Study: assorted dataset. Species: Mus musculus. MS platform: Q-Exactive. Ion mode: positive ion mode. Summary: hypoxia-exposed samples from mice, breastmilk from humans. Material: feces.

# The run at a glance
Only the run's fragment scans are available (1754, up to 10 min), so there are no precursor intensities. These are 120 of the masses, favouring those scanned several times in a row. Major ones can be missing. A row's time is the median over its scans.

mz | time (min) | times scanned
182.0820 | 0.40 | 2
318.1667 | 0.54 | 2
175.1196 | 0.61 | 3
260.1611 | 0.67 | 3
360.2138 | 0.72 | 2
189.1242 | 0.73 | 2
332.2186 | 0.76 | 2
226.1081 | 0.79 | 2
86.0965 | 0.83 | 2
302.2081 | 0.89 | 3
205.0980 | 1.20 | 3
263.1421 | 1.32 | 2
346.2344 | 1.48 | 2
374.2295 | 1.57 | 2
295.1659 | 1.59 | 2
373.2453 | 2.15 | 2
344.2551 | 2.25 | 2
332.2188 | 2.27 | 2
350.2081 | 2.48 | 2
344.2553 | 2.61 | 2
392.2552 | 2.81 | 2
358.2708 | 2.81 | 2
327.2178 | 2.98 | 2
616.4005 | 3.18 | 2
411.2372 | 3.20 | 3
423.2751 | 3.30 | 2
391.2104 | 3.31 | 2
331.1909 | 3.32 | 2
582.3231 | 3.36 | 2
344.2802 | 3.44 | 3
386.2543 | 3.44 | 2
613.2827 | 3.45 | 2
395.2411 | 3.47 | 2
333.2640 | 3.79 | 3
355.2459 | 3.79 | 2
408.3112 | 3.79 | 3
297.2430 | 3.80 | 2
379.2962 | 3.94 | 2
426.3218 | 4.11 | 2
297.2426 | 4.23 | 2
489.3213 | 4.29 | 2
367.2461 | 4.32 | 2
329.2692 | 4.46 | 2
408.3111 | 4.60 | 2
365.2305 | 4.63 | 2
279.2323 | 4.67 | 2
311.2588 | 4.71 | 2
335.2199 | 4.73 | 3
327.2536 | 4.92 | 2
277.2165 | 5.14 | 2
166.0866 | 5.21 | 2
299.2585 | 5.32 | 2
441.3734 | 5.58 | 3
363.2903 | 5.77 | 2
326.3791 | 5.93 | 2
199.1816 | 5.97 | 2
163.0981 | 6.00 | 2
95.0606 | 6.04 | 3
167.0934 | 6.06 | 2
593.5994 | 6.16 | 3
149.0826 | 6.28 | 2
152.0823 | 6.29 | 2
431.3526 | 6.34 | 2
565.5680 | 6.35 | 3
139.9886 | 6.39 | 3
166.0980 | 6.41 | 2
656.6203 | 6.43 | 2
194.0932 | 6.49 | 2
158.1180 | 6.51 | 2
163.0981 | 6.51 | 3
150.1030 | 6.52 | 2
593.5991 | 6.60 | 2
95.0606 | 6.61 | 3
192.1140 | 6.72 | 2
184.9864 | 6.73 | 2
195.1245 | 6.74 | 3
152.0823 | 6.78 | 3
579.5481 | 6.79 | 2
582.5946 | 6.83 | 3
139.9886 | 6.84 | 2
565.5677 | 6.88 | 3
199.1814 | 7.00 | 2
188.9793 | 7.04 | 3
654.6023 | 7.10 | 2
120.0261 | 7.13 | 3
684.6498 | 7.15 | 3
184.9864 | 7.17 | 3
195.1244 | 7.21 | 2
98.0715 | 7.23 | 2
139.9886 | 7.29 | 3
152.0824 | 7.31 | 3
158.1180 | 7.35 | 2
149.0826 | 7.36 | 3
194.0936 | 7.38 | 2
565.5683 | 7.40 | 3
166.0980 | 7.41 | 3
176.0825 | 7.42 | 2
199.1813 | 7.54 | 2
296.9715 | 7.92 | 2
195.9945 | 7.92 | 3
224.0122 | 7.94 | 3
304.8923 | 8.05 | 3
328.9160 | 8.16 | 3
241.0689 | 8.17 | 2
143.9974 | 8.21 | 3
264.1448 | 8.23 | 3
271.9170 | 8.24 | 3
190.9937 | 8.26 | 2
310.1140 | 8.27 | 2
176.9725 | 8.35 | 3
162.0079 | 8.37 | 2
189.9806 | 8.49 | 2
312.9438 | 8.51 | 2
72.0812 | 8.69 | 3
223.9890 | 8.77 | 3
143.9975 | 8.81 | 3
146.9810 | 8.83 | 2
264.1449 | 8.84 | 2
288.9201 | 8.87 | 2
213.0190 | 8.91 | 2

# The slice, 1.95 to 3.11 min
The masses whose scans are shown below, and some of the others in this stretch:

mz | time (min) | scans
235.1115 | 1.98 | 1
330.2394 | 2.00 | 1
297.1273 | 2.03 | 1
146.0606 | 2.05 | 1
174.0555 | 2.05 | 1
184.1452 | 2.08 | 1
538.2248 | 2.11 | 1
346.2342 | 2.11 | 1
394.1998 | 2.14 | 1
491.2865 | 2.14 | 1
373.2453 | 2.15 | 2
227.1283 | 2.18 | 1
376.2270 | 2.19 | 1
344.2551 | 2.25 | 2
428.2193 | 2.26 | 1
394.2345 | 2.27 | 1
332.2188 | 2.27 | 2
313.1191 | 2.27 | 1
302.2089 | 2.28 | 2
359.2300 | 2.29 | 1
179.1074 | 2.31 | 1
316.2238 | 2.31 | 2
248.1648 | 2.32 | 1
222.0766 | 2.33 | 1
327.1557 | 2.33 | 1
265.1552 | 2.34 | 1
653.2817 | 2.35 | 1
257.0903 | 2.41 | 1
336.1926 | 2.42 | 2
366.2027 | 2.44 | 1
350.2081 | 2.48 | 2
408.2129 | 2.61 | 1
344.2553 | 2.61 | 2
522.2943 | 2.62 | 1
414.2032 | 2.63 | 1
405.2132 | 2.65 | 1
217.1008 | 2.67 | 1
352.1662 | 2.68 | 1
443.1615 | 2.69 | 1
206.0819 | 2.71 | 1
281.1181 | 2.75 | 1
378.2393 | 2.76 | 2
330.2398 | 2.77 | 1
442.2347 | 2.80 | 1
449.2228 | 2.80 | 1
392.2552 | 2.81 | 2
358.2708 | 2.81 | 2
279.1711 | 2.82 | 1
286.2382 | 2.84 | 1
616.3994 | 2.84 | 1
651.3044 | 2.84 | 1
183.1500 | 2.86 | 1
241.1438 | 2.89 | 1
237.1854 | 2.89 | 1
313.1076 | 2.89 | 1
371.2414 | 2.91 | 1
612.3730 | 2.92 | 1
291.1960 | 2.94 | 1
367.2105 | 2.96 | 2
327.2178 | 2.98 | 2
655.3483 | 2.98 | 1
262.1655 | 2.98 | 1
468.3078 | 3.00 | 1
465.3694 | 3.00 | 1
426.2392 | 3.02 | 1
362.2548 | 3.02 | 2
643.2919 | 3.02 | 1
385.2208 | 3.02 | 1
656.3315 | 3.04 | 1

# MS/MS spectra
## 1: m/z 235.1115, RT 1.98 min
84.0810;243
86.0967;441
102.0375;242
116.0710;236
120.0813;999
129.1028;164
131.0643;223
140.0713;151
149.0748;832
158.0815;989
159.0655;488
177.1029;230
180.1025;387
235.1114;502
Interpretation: Ion formula probably C9H19N2O3S+. (p = 0.70).
Fragment ions:
m/z 235.1114 C9H19N2O3S+ (precursor)
m/z 158.0815 C7H12NO3+
m/z 149.0748 C5H13N2OS+
m/z 140.0713 C7H10NO2+
m/z 131.0643 C5H11N2S+
m/z 129.1028 C6H13N2O+
m/z 120.0813 C8H10N+
m/z 116.0710 C5H10NO2+
m/z 102.0375 C4H8NS+
m/z 86.0967 C5H12N+
m/z 84.0810 C5H10N+

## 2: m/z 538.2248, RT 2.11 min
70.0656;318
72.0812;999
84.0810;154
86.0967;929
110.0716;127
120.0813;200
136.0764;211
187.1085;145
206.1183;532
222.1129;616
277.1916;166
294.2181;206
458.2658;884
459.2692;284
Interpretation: Likely formula C25H35N3O8S ([M+H]+, ion C25H36N3O8S+). (p = 0.89).
Fragment ions:
m/z 458.2658 C25H36N3O5+
m/z 294.2181 C16H28N3O2+
m/z 277.1916 C16H25N2O2+
m/z 222.1129 C12H16NO3+
m/z 206.1183 C12H16NO2+
m/z 187.1085 C8H15N2O3+
m/z 136.0764 C8H10NO+
m/z 120.0813 C8H10N+
m/z 110.0716 C5H8N3+
m/z 86.0967 C5H12N+
m/z 84.0810 C5H10N+
m/z 72.0812 C4H10N+
m/z 70.0656 C4H8N+

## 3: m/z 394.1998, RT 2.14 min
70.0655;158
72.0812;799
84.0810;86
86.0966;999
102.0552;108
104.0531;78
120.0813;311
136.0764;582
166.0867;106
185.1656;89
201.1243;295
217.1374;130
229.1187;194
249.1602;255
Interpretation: Tentatively Glu-Val-Phe, CC(C)C(NC(=O)C(N)CCC(=O)O)C(=O)NC(Cc1ccccc1)C(=O)O or a related isomer (C19H27N3O6, [M+H]+). (p = 0.53).
Fragment ions:
m/z 249.1602 C14H21N2O2+
m/z 229.1187 C10H17N2O4+
m/z 201.1243 C9H17N2O3+
m/z 185.1656 C10H21N2O+
m/z 166.0867 C9H12NO2+
m/z 136.0764 C8H10NO+
m/z 120.0813 C8H10N+
m/z 102.0552 C4H8NO2+
m/z 86.0966 C5H12N+
m/z 84.0810 C5H10N+
m/z 72.0812 C4H10N+
m/z 70.0655 C4H8N+

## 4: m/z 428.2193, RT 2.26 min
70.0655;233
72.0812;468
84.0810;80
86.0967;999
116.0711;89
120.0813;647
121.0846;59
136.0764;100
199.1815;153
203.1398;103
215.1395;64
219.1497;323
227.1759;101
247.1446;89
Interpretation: Tentatively Val-Phe-Tyr, CC(C)C(N)C(=O)NC(Cc1ccccc1)C(=O)NC(Cc1ccc(O)cc1)C(=O)O or a related isomer (C23H29N3O5, [M+H]+). (p = 0.61).
Fragment ions:
m/z 247.1446 C14H19N2O2+
m/z 227.1759 C12H23N2O2+
m/z 219.1497 C13H19N2O+
m/z 215.1395 C10H19N2O3+
m/z 203.1398 C9H19N2O3+
m/z 199.1815 C11H23N2O+
m/z 136.0764 C8H10NO+
m/z 120.0813 C8H10N+
m/z 116.0711 C5H10NO2+
m/z 86.0967 C5H12N+
m/z 84.0810 C5H10N+
m/z 72.0812 C4H10N+
m/z 70.0655 C4H8N+

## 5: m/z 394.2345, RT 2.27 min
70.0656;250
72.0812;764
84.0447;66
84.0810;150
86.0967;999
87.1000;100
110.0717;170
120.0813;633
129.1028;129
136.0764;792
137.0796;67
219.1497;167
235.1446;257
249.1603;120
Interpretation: Likely formula C20H31N3O5 ([M+H]+, ion C20H32N3O5+). (p = 0.97).
Ranked candidates for C20H31N3O5 [M+H]+:
Tyr-Val-Leu, CC(C)CC(NC(=O)C(NC(=O)C(N)Cc1ccc(O)cc1)C(C)C)C(=O)O 0.07
Val-Tyr-Ile, CCC(C)C(NC(=O)C(Cc1ccc(O)cc1)NC(=O)C(N)C(C)C)C(=O)O 0.03
something else 0.90
Fragment ions:
m/z 249.1603 C14H21N2O2+
m/z 235.1446 C13H19N2O2+
m/z 219.1497 C13H19N2O+
m/z 136.0764 C8H10NO+
m/z 129.1028 C6H13N2O+
m/z 120.0813 C8H10N+
m/z 110.0717 C5H8N3+
m/z 86.0967 C5H12N+
m/z 84.0810 C5H10N+
m/z 84.0447 C4H6NO+
m/z 72.0812 C4H10N+
m/z 70.0656 C4H8N+

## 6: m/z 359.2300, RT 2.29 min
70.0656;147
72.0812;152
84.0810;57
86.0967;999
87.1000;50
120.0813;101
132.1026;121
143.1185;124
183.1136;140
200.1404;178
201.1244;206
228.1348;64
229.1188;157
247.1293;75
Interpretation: Tentatively Asn-Leu-Ile, CCC(C)C(NC(=O)C(CC(C)C)NC(=O)C(N)CC(N)=O)C(=O)O or a related isomer (C16H30N4O5, [M+H]+). (p = 0.52).
Fragment ions:
m/z 247.1293 C10H19N2O5+
m/z 229.1188 C10H17N2O4+
m/z 228.1348 C10H18N3O3+
m/z 201.1244 C9H17N2O3+
m/z 200.1404 C9H18N3O2+
m/z 183.1136 C9H15N2O2+
m/z 143.1185 C7H15N2O+
m/z 132.1026 C6H14NO2+
m/z 120.0813 C8H10N+
m/z 86.0967 C5H12N+
m/z 84.0810 C5H10N+
m/z 72.0812 C4H10N+
m/z 70.0656 C4H8N+

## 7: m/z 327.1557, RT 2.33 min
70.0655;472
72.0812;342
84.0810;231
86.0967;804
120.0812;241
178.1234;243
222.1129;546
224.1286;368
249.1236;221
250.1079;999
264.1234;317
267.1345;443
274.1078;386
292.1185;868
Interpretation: Ranked ion formulas (unconfirmed): C15H23N2O6+, score 0.64. Top candidate: [M+H]+ of C15H22N2O6. Under C15H23N2O6+: fragment formulas: 292.1185 C15H18NO5+, 274.1078 C15H16NO4+, 267.1345 C13H19N2O4+, 264.1234 C14H18NO4+, 250.1079 C13H16NO4+, 249.1236 C13H17N2O3+, 224.1286 C12H18NO3+, 222.1129 C12H16NO3+, 178.1234 C11H16NO+, 120.0812 C8H10N+, 86.0967 C5H12N+, 84.0810 C5H10N+, 72.0812 C4H10N+, 70.0655 C4H8N+. Losses from the precursor: H2O + NH3 to 292.1185, C2H4O2 to 267.1345.

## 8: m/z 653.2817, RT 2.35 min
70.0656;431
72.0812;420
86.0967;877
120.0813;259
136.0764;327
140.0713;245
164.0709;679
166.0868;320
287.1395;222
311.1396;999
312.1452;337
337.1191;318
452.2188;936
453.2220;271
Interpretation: Fragments with one fitting formula: 140.0713 C7H10NO2+, 136.0764 C8H10NO+, 120.0813 C8H10N+, 86.0967 C5H12N+, 72.0812 C4H10N+, 70.0656 C4H8N+.

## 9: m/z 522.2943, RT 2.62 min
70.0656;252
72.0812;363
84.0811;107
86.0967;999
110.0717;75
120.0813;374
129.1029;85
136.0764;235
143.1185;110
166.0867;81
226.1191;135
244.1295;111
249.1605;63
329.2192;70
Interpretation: Ion formula probably C25H40N5O7+. (p = 0.72).
Fragment ions:
m/z 329.2192 C15H29N4O4+
m/z 249.1605 C14H21N2O2+
m/z 244.1295 C10H18N3O4+
m/z 226.1191 C10H16N3O3+
m/z 166.0867 C9H12NO2+
m/z 143.1185 C7H15N2O+
m/z 136.0764 C8H10NO+
m/z 129.1029 C6H13N2O+
m/z 120.0813 C8H10N+
m/z 110.0717 C5H8N3+
m/z 86.0967 C5H12N+
m/z 84.0811 C5H10N+
m/z 72.0812 C4H10N+
m/z 70.0656 C4H8N+

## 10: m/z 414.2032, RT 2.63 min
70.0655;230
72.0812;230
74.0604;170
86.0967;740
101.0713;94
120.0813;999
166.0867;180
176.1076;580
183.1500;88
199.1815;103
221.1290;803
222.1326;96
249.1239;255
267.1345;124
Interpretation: Tentatively Phe-Thr-Phe, CC(O)C(NC(=O)C(N)Cc1ccccc1)C(=O)NC(Cc1ccccc1)C(=O)O or a related isomer (C22H27N3O5, [M+H]+). (p = 0.52).
Ranked candidates for C22H27N3O5 [M+H]+:
Phe-Thr-Phe, CC(O)C(NC(=O)C(N)Cc1ccccc1)C(=O)NC(Cc1ccccc1)C(=O)O 0.11
Thr-Phe-Phe, CC(O)C(N)C(=O)NC(Cc1ccccc1)C(=O)NC(Cc1ccccc1)C(=O)O 0.03
something else 0.86
Fragment ions:
m/z 267.1345 C13H19N2O4+
m/z 249.1239 C13H17N2O3+
m/z 221.1290 C12H17N2O2+
m/z 183.1500 C10H19N2O+
m/z 176.1076 C11H14NO+
m/z 166.0867 C9H12NO2+
m/z 120.0813 C8H10N+
m/z 101.0713 C4H9N2O+
m/z 86.0967 C5H12N+
m/z 74.0604 C3H8NO+
m/z 72.0812 C4H10N+
m/z 70.0655 C4H8N+

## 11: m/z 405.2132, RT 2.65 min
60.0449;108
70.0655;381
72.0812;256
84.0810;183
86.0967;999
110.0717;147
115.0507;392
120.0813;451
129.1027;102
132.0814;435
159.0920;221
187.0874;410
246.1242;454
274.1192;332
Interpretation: Likely formula C20H28N4O5 ([M+H]+, ion C20H29N4O5+). (p = 0.98). Likely class: Carboxylic acids and derivatives.
Ranked candidates for C20H28N4O5 [M+H]+:
CCC(C)C(NC(=O)C(Cc1c[nH]c2ccccc12)NC(=O)C(N)CO)C(=O)O 0.22
CC(C)CC(NC(=O)C(Cc1c[nH]c2ccccc12)NC(=O)C(N)CO)C(=O)O 0.09
something else 0.69
Fragment ions:
m/z 274.1192 C14H16N3O3+
m/z 246.1242 C13H16N3O2+
m/z 187.0874 C11H11N2O+
m/z 159.0920 C10H11N2+
m/z 132.0814 C9H10N+
m/z 129.1027 C6H13N2O+
m/z 120.0813 C8H10N+
m/z 115.0507 C4H7N2O2+
m/z 110.0717 C5H8N3+
m/z 86.0967 C5H12N+
m/z 84.0810 C5H10N+
m/z 72.0812 C4H10N+
m/z 70.0655 C4H8N+
m/z 60.0449 C2H6NO+

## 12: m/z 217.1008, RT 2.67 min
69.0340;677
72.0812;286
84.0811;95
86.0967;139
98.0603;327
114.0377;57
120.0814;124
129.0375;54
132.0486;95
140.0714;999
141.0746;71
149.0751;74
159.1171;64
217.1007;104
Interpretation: Likely formula C9H16N2O2S ([M+H]+, ion C9H17N2O2S+). (p = 0.79).
Fragment ions:
m/z 217.1007 C9H17N2O2S+ (precursor)
m/z 149.0751 C5H13N2OS+
m/z 140.0714 C7H10NO2+
m/z 132.0486 C5H10NOS+
m/z 129.0375 C6H9OS+
m/z 120.0814 C8H10N+
m/z 114.0377 C5H8NS+
m/z 98.0603 C5H8NO+
m/z 86.0967 C5H12N+
m/z 84.0811 C5H10N+
m/z 72.0812 C4H10N+
m/z 69.0340 C4H5O+

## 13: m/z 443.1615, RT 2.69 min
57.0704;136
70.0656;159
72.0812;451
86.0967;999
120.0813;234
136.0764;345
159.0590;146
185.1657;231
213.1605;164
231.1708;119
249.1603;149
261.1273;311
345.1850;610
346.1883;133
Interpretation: Likely formula C16H31N2O8PS ([M+H]+, ion C16H32N2O8PS+). (p = 0.85).
Fragment ions:
m/z 345.1850 C16H29N2O4S+
m/z 261.1273 C11H21N2O3S+
m/z 249.1603 C14H21N2O2+
m/z 231.1708 C11H23N2O3+
m/z 213.1605 C11H21N2O2+
m/z 185.1657 C10H21N2O+
m/z 159.0590 C6H11N2OS+
m/z 136.0764 C8H10NO+
m/z 120.0813 C8H10N+
m/z 86.0967 C5H12N+
m/z 72.0812 C4H10N+
m/z 70.0656 C4H8N+
m/z 57.0704 C4H9+

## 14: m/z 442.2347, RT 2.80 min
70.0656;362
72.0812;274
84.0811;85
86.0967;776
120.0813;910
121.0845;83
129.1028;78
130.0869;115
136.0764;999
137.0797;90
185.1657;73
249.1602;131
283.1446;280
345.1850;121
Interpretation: Likely formula C24H31N3O5 ([M+H]+, ion C24H32N3O5+). This scan alone may not settle the call. (p = 0.80).
Ranked candidates for C24H31N3O5 [M+H]+:
Tyr-Phe-Leu, CC(C)CC(NC(=O)C(Cc1ccccc1)NC(=O)C(N)Cc1ccc(O)cc1)C(=O)O 0.06
Phe-Tyr-Leu, CC(C)CC(NC(=O)C(Cc1ccc(O)cc1)NC(=O)C(N)Cc1ccccc1)C(=O)O 0.06
Phe-Tyr-Ile, CCC(C)C(NC(=O)C(Cc1ccc(O)cc1)NC(=O)C(N)Cc1ccccc1)C(=O)O 0.05
Tyr-Phe-Ile, CCC(C)C(NC(=O)C(Cc1ccccc1)NC(=O)C(N)Cc1ccc(O)cc1)C(=O)O 0.03
something else 0.80
Fragment ions:
m/z 345.1850 C22H23N3O+•
m/z 283.1446 C17H19N2O2+
m/z 249.1602 C14H21N2O2+
m/z 185.1657 C10H21N2O+
m/z 136.0764 C8H10NO+
m/z 130.0869 C6H12NO2+
m/z 129.1028 C6H13N2O+
m/z 120.0813 C8H10N+
m/z 86.0967 C5H12N+
m/z 84.0811 C5H10N+
m/z 72.0812 C4H10N+
m/z 70.0656 C4H8N+

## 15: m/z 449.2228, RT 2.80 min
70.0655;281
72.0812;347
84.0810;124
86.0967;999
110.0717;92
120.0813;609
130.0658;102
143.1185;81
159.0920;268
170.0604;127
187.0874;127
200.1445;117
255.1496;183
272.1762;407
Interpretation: Tentatively CSCCC(NC(=O)C(Cc1c[nH]c2ccccc12)NC(=O)C(N)CC(C)C)C(=O)O or a related isomer (C22H32N4O4S, [M+H]+). (p = 0.52).
Fragment ions:
m/z 272.1762 C16H22N3O+
m/z 200.1445 C14H18N+
m/z 187.0874 C11H11N2O+
m/z 159.0920 C10H11N2+
m/z 143.1185 C7H15N2O+
m/z 130.0658 C9H8N+
m/z 120.0813 C8H10N+
m/z 110.0717 C5H8N3+
m/z 86.0967 C5H12N+
m/z 84.0810 C5H10N+
m/z 72.0812 C4H10N+
m/z 70.0655 C4H8N+

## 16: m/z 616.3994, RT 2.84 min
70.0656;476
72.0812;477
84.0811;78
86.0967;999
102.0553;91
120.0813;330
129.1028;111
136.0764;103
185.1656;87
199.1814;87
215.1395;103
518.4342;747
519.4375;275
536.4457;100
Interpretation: Fragments with one fitting formula: 136.0764 C8H10NO+, 129.1028 C6H13N2O+, 120.0813 C8H10N+, 102.0553 C4H8NO2+, 86.0967 C5H12N+, 84.0811 C5H10N+, 72.0812 C4H10N+, 70.0656 C4H8N+.

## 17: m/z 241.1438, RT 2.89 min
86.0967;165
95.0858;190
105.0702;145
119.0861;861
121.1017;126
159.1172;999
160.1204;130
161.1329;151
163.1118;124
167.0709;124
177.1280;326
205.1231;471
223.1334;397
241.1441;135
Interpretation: Losses from the precursor: H2O to 223.1334, 2 H2O to 205.1231, CH2O2 + H2O to 177.1280, C6H10O4 to 95.0858. Fragments with one fitting formula: 161.1329 C12H17+, 121.1017 C9H13+, 119.0861 C9H11+, 105.0702 C8H9+, 95.0858 C7H11+, 86.0967 C5H12N+.

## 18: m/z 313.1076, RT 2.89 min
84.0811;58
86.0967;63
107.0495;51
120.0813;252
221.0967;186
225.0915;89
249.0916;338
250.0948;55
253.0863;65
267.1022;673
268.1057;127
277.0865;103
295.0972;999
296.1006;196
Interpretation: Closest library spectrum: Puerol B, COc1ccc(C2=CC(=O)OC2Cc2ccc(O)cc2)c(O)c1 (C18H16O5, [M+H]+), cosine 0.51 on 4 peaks; too weak to name it. Losses from the precursor: H2O to 295.0972, 2 H2O to 277.0865, CH2O2 to 267.1022, CH2O2 + H2O to 249.0916. Fragments with one fitting formula: 120.0813 C8H10N+, 107.0495 C7H7O+, 86.0967 C5H12N+, 84.0811 C5H10N+.

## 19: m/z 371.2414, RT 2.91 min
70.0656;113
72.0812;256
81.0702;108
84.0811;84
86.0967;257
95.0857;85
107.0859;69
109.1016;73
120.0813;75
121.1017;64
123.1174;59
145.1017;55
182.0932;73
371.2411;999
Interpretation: Fragments with one fitting formula: 145.1017 C11H13+, 123.1174 C9H15+, 121.1017 C9H13+, 120.0813 C8H10N+, 109.1016 C8H13+, 107.0859 C8H11+, 95.0857 C7H11+, 86.0967 C5H12N+, 84.0811 C5H10N+, 81.0702 C6H9+, 72.0812 C4H10N+, 70.0656 C4H8N+.

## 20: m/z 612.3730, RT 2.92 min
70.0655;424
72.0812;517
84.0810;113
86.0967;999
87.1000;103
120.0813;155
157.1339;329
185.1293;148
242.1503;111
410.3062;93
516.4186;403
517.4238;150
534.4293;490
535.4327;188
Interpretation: Ion formula probably C28H50N7O8+. (p = 0.53).
Fragment ions:
m/z 242.1503 C11H20N3O3+
m/z 185.1293 C9H17N2O2+
m/z 157.1339 C8H17N2O+
m/z 120.0813 C8H10N+
m/z 86.0967 C5H12N+
m/z 84.0810 C5H10N+
m/z 72.0812 C4H10N+
m/z 70.0655 C4H8N+

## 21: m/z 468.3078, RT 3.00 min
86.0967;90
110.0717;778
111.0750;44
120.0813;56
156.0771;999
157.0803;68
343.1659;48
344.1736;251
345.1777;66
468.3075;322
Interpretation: Likely formula C24H41N3O6 ([M+H]+, ion C24H42N3O6+). (p = 0.92).
Fragment ions:
m/z 468.3075 C24H42N3O6+ (precursor)
m/z 156.0771 C6H10N3O2+
m/z 120.0813 C8H10N+
m/z 110.0717 C5H8N3+
m/z 86.0967 C5H12N+

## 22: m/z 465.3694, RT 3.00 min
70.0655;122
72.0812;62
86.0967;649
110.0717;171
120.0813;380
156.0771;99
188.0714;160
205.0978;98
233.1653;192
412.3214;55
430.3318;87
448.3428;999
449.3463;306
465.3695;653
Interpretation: Formula only (level 4): C27H48N2O4, [M+H]+.
Fragment ions:
m/z 465.3695 C27H49N2O4+ (precursor)
m/z 448.3428 C27H46NO4+
m/z 430.3318 C27H44NO3+
m/z 412.3214 C27H42NO2+
m/z 233.1653 C14H21N2O+
m/z 205.0978 C11H13N2O2+
m/z 188.0714 C11H10NO2+
m/z 120.0813 C8H10N+
m/z 86.0967 C5H12N+
m/z 72.0812 C4H10N+
m/z 70.0655 C4H8N+

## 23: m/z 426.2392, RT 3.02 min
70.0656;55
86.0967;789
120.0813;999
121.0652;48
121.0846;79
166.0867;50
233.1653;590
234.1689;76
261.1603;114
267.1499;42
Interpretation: Likely formula C24H31N3O4 ([M+H]+, ion C24H32N3O4+). (p = 0.98). Likely class: Polypeptides.
Ranked candidates for C24H31N3O4 [M+H]+:
Phe-Leu-Phe, CC(C)CC(NC(=O)C(N)Cc1ccccc1)C(=O)NC(Cc1ccccc1)C(=O)O 0.25
Leu-Phe-Phe, CC(C)CC(N)C(=O)NC(Cc1ccccc1)C(=O)NC(Cc1ccccc1)C(=O)O 0.14
Phe-Phe-Leu, CC(C)CC(NC(=O)C(Cc1ccccc1)NC(=O)C(N)Cc1ccccc1)C(=O)O 0.04
Phe-Ile-Phe, CCC(C)C(NC(=O)C(N)Cc1ccccc1)C(=O)NC(Cc1ccccc1)C(=O)O 0.03
something else 0.54
Fragment ions:
m/z 267.1499 C17H19N2O+
m/z 261.1603 C15H21N2O2+
m/z 233.1653 C14H21N2O+
m/z 166.0867 C9H12NO2+
m/z 121.0652 C8H9O+
m/z 120.0813 C8H10N+
m/z 86.0967 C5H12N+
m/z 70.0656 C4H8N+

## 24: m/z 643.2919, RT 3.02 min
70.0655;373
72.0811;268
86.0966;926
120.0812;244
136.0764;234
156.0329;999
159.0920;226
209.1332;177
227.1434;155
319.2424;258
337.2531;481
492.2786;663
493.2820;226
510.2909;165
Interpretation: Ranked ion formulas (unconfirmed): C31H43N6O7S+, score 0.09. Fragments with one fitting formula: 159.0920 C10H11N2+, 136.0764 C8H10NO+, 120.0812 C8H10N+, 86.0966 C5H12N+, 72.0811 C4H10N+, 70.0655 C4H8N+.

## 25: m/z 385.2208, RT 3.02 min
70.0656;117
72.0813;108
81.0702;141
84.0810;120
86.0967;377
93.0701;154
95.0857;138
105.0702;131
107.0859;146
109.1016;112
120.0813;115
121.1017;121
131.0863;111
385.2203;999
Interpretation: Fragments with one fitting formula: 131.0863 C10H11+, 121.1017 C9H13+, 120.0813 C8H10N+, 109.1016 C8H13+, 107.0859 C8H11+, 105.0702 C8H9+, 95.0857 C7H11+, 93.0701 C7H9+, 86.0967 C5H12N+, 84.0810 C5H10N+, 81.0702 C6H9+, 72.0813 C4H10N+, 70.0656 C4H8N+.

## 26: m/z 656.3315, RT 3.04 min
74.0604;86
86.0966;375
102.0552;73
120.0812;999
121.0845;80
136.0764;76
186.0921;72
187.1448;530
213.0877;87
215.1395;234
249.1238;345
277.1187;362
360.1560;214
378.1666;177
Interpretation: Likely formula C33H45N5O9 ([M+H]+, ion C33H46N5O9+). (p = 1.00).
Ranked candidates for C33H45N5O9 [M+H]+:
CCC(C)C(NC(=O)C(NC(=O)C(CCC(=O)O)NC(=O)C(N)Cc1ccccc1)C(C)O)C(=O)NC(Cc1ccccc1)C(=O)O (in silico) 0.07
CC(C)CC(NC(=O)C(NC(=O)C(CCC(=O)O)NC(=O)C(N)Cc1ccccc1)C(C)O)C(=O)NC(Cc1ccccc1)C(=O)O (in silico) 0.06
something else 0.87
Fragment ions:
m/z 378.1666 C18H24N3O6+
m/z 360.1560 C18H22N3O5+
m/z 277.1187 C14H17N2O4+
m/z 249.1238 C13H17N2O3+
m/z 215.1395 C10H19N2O3+
m/z 213.0877 C9H13N2O4+
m/z 187.1448 C9H19N2O2+
m/z 186.0921 C12H12NO+
m/z 136.0764 C8H10NO+
m/z 120.0812 C8H10N+
m/z 102.0552 C4H8NO2+
m/z 86.0966 C5H12N+
m/z 74.0604 C3H8NO+

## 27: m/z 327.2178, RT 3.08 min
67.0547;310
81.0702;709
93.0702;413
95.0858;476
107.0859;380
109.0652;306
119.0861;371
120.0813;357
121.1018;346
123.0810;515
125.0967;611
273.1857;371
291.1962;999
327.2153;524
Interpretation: Losses from the precursor: 2 H2O to 291.1962, 3 H2O to 273.1857. Fragments with one fitting formula: 125.0967 C8H13O+, 123.0810 C8H11O+, 121.1018 C9H13+, 120.0813 C8H10N+, 119.0861 C9H11+, 109.0652 C7H9O+, 107.0859 C8H11+, 95.0858 C7H11+, 93.0702 C7H9+, 81.0702 C6H9+, 67.0547 C5H7+.

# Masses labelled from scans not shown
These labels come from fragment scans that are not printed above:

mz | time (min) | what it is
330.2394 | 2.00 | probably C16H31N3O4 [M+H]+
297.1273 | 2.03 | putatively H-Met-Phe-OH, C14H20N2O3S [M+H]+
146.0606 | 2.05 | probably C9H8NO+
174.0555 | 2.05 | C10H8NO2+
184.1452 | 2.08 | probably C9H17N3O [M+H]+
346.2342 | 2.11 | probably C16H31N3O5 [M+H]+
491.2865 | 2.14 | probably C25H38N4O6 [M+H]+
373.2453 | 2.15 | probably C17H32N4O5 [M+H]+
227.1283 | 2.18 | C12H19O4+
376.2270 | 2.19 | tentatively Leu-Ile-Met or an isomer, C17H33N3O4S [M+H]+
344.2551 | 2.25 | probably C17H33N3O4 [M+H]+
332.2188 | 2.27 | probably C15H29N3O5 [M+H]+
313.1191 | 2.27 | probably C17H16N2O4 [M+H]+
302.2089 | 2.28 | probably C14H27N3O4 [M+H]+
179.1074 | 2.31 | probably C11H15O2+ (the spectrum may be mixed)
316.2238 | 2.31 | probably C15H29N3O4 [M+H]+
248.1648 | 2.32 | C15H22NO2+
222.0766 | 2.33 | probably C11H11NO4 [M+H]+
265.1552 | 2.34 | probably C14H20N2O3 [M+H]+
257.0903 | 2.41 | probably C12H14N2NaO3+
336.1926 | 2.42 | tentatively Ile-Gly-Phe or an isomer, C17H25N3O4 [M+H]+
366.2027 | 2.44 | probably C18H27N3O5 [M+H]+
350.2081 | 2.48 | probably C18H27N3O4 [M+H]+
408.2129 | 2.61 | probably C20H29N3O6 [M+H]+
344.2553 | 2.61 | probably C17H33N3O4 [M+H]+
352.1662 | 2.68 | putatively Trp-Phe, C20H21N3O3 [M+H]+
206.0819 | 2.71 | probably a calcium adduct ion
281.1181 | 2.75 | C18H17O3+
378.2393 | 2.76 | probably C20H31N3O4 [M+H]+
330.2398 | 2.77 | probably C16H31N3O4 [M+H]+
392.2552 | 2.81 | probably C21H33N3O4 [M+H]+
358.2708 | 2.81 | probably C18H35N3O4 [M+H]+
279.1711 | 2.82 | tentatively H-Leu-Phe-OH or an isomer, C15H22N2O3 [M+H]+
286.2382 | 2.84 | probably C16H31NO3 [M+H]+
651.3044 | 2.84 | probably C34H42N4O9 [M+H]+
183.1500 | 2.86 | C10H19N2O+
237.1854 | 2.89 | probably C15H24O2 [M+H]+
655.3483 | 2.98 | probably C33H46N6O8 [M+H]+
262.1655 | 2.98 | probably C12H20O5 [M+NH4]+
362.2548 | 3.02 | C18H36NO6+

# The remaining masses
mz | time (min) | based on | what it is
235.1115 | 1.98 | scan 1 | tentatively C9H19N2O3S+
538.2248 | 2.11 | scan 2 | probably C25H35N3O8S [M+H]+
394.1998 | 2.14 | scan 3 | tentatively Glu-Val-Phe or an isomer, C19H27N3O6 [M+H]+
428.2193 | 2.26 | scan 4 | tentatively Val-Phe-Tyr or an isomer, C23H29N3O5 [M+H]+
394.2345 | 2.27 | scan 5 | probably C20H31N3O5 [M+H]+
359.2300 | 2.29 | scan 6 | tentatively Asn-Leu-Ile or an isomer, C16H30N4O5 [M+H]+
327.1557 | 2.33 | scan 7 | unassigned
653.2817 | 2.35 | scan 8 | unassigned
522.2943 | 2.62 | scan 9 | tentatively C25H40N5O7+
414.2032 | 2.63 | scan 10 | tentatively Phe-Thr-Phe or an isomer, C22H27N3O5 [M+H]+
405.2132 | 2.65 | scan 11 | probably C20H28N4O5 [M+H]+
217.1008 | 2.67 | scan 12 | probably C9H16N2O2S [M+H]+
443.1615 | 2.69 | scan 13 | probably C16H31N2O8PS [M+H]+
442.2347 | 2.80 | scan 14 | probably C24H31N3O5 [M+H]+
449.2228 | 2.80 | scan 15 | tentatively CSCCC(NC(=O)C(Cc1c[nH]c2ccccc12)NC(=O)C(N)CC(C)C)C(=O)O or an isomer, C22H32N4O4S [M+H]+
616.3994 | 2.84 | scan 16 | unassigned
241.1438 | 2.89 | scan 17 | unassigned
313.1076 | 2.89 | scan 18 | unassigned
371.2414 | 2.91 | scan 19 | unassigned
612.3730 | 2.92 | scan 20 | tentatively C28H50N7O8+
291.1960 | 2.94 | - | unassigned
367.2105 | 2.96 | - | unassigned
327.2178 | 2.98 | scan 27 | unassigned
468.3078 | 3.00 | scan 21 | probably C24H41N3O6 [M+H]+
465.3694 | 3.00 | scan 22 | probably C27H48N2O4 [M+H]+
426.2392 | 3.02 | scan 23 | probably C24H31N3O4 [M+H]+
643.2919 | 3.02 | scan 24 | unassigned
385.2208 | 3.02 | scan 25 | unassigned
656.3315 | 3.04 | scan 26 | probably C33H45N5O9 [M+H]+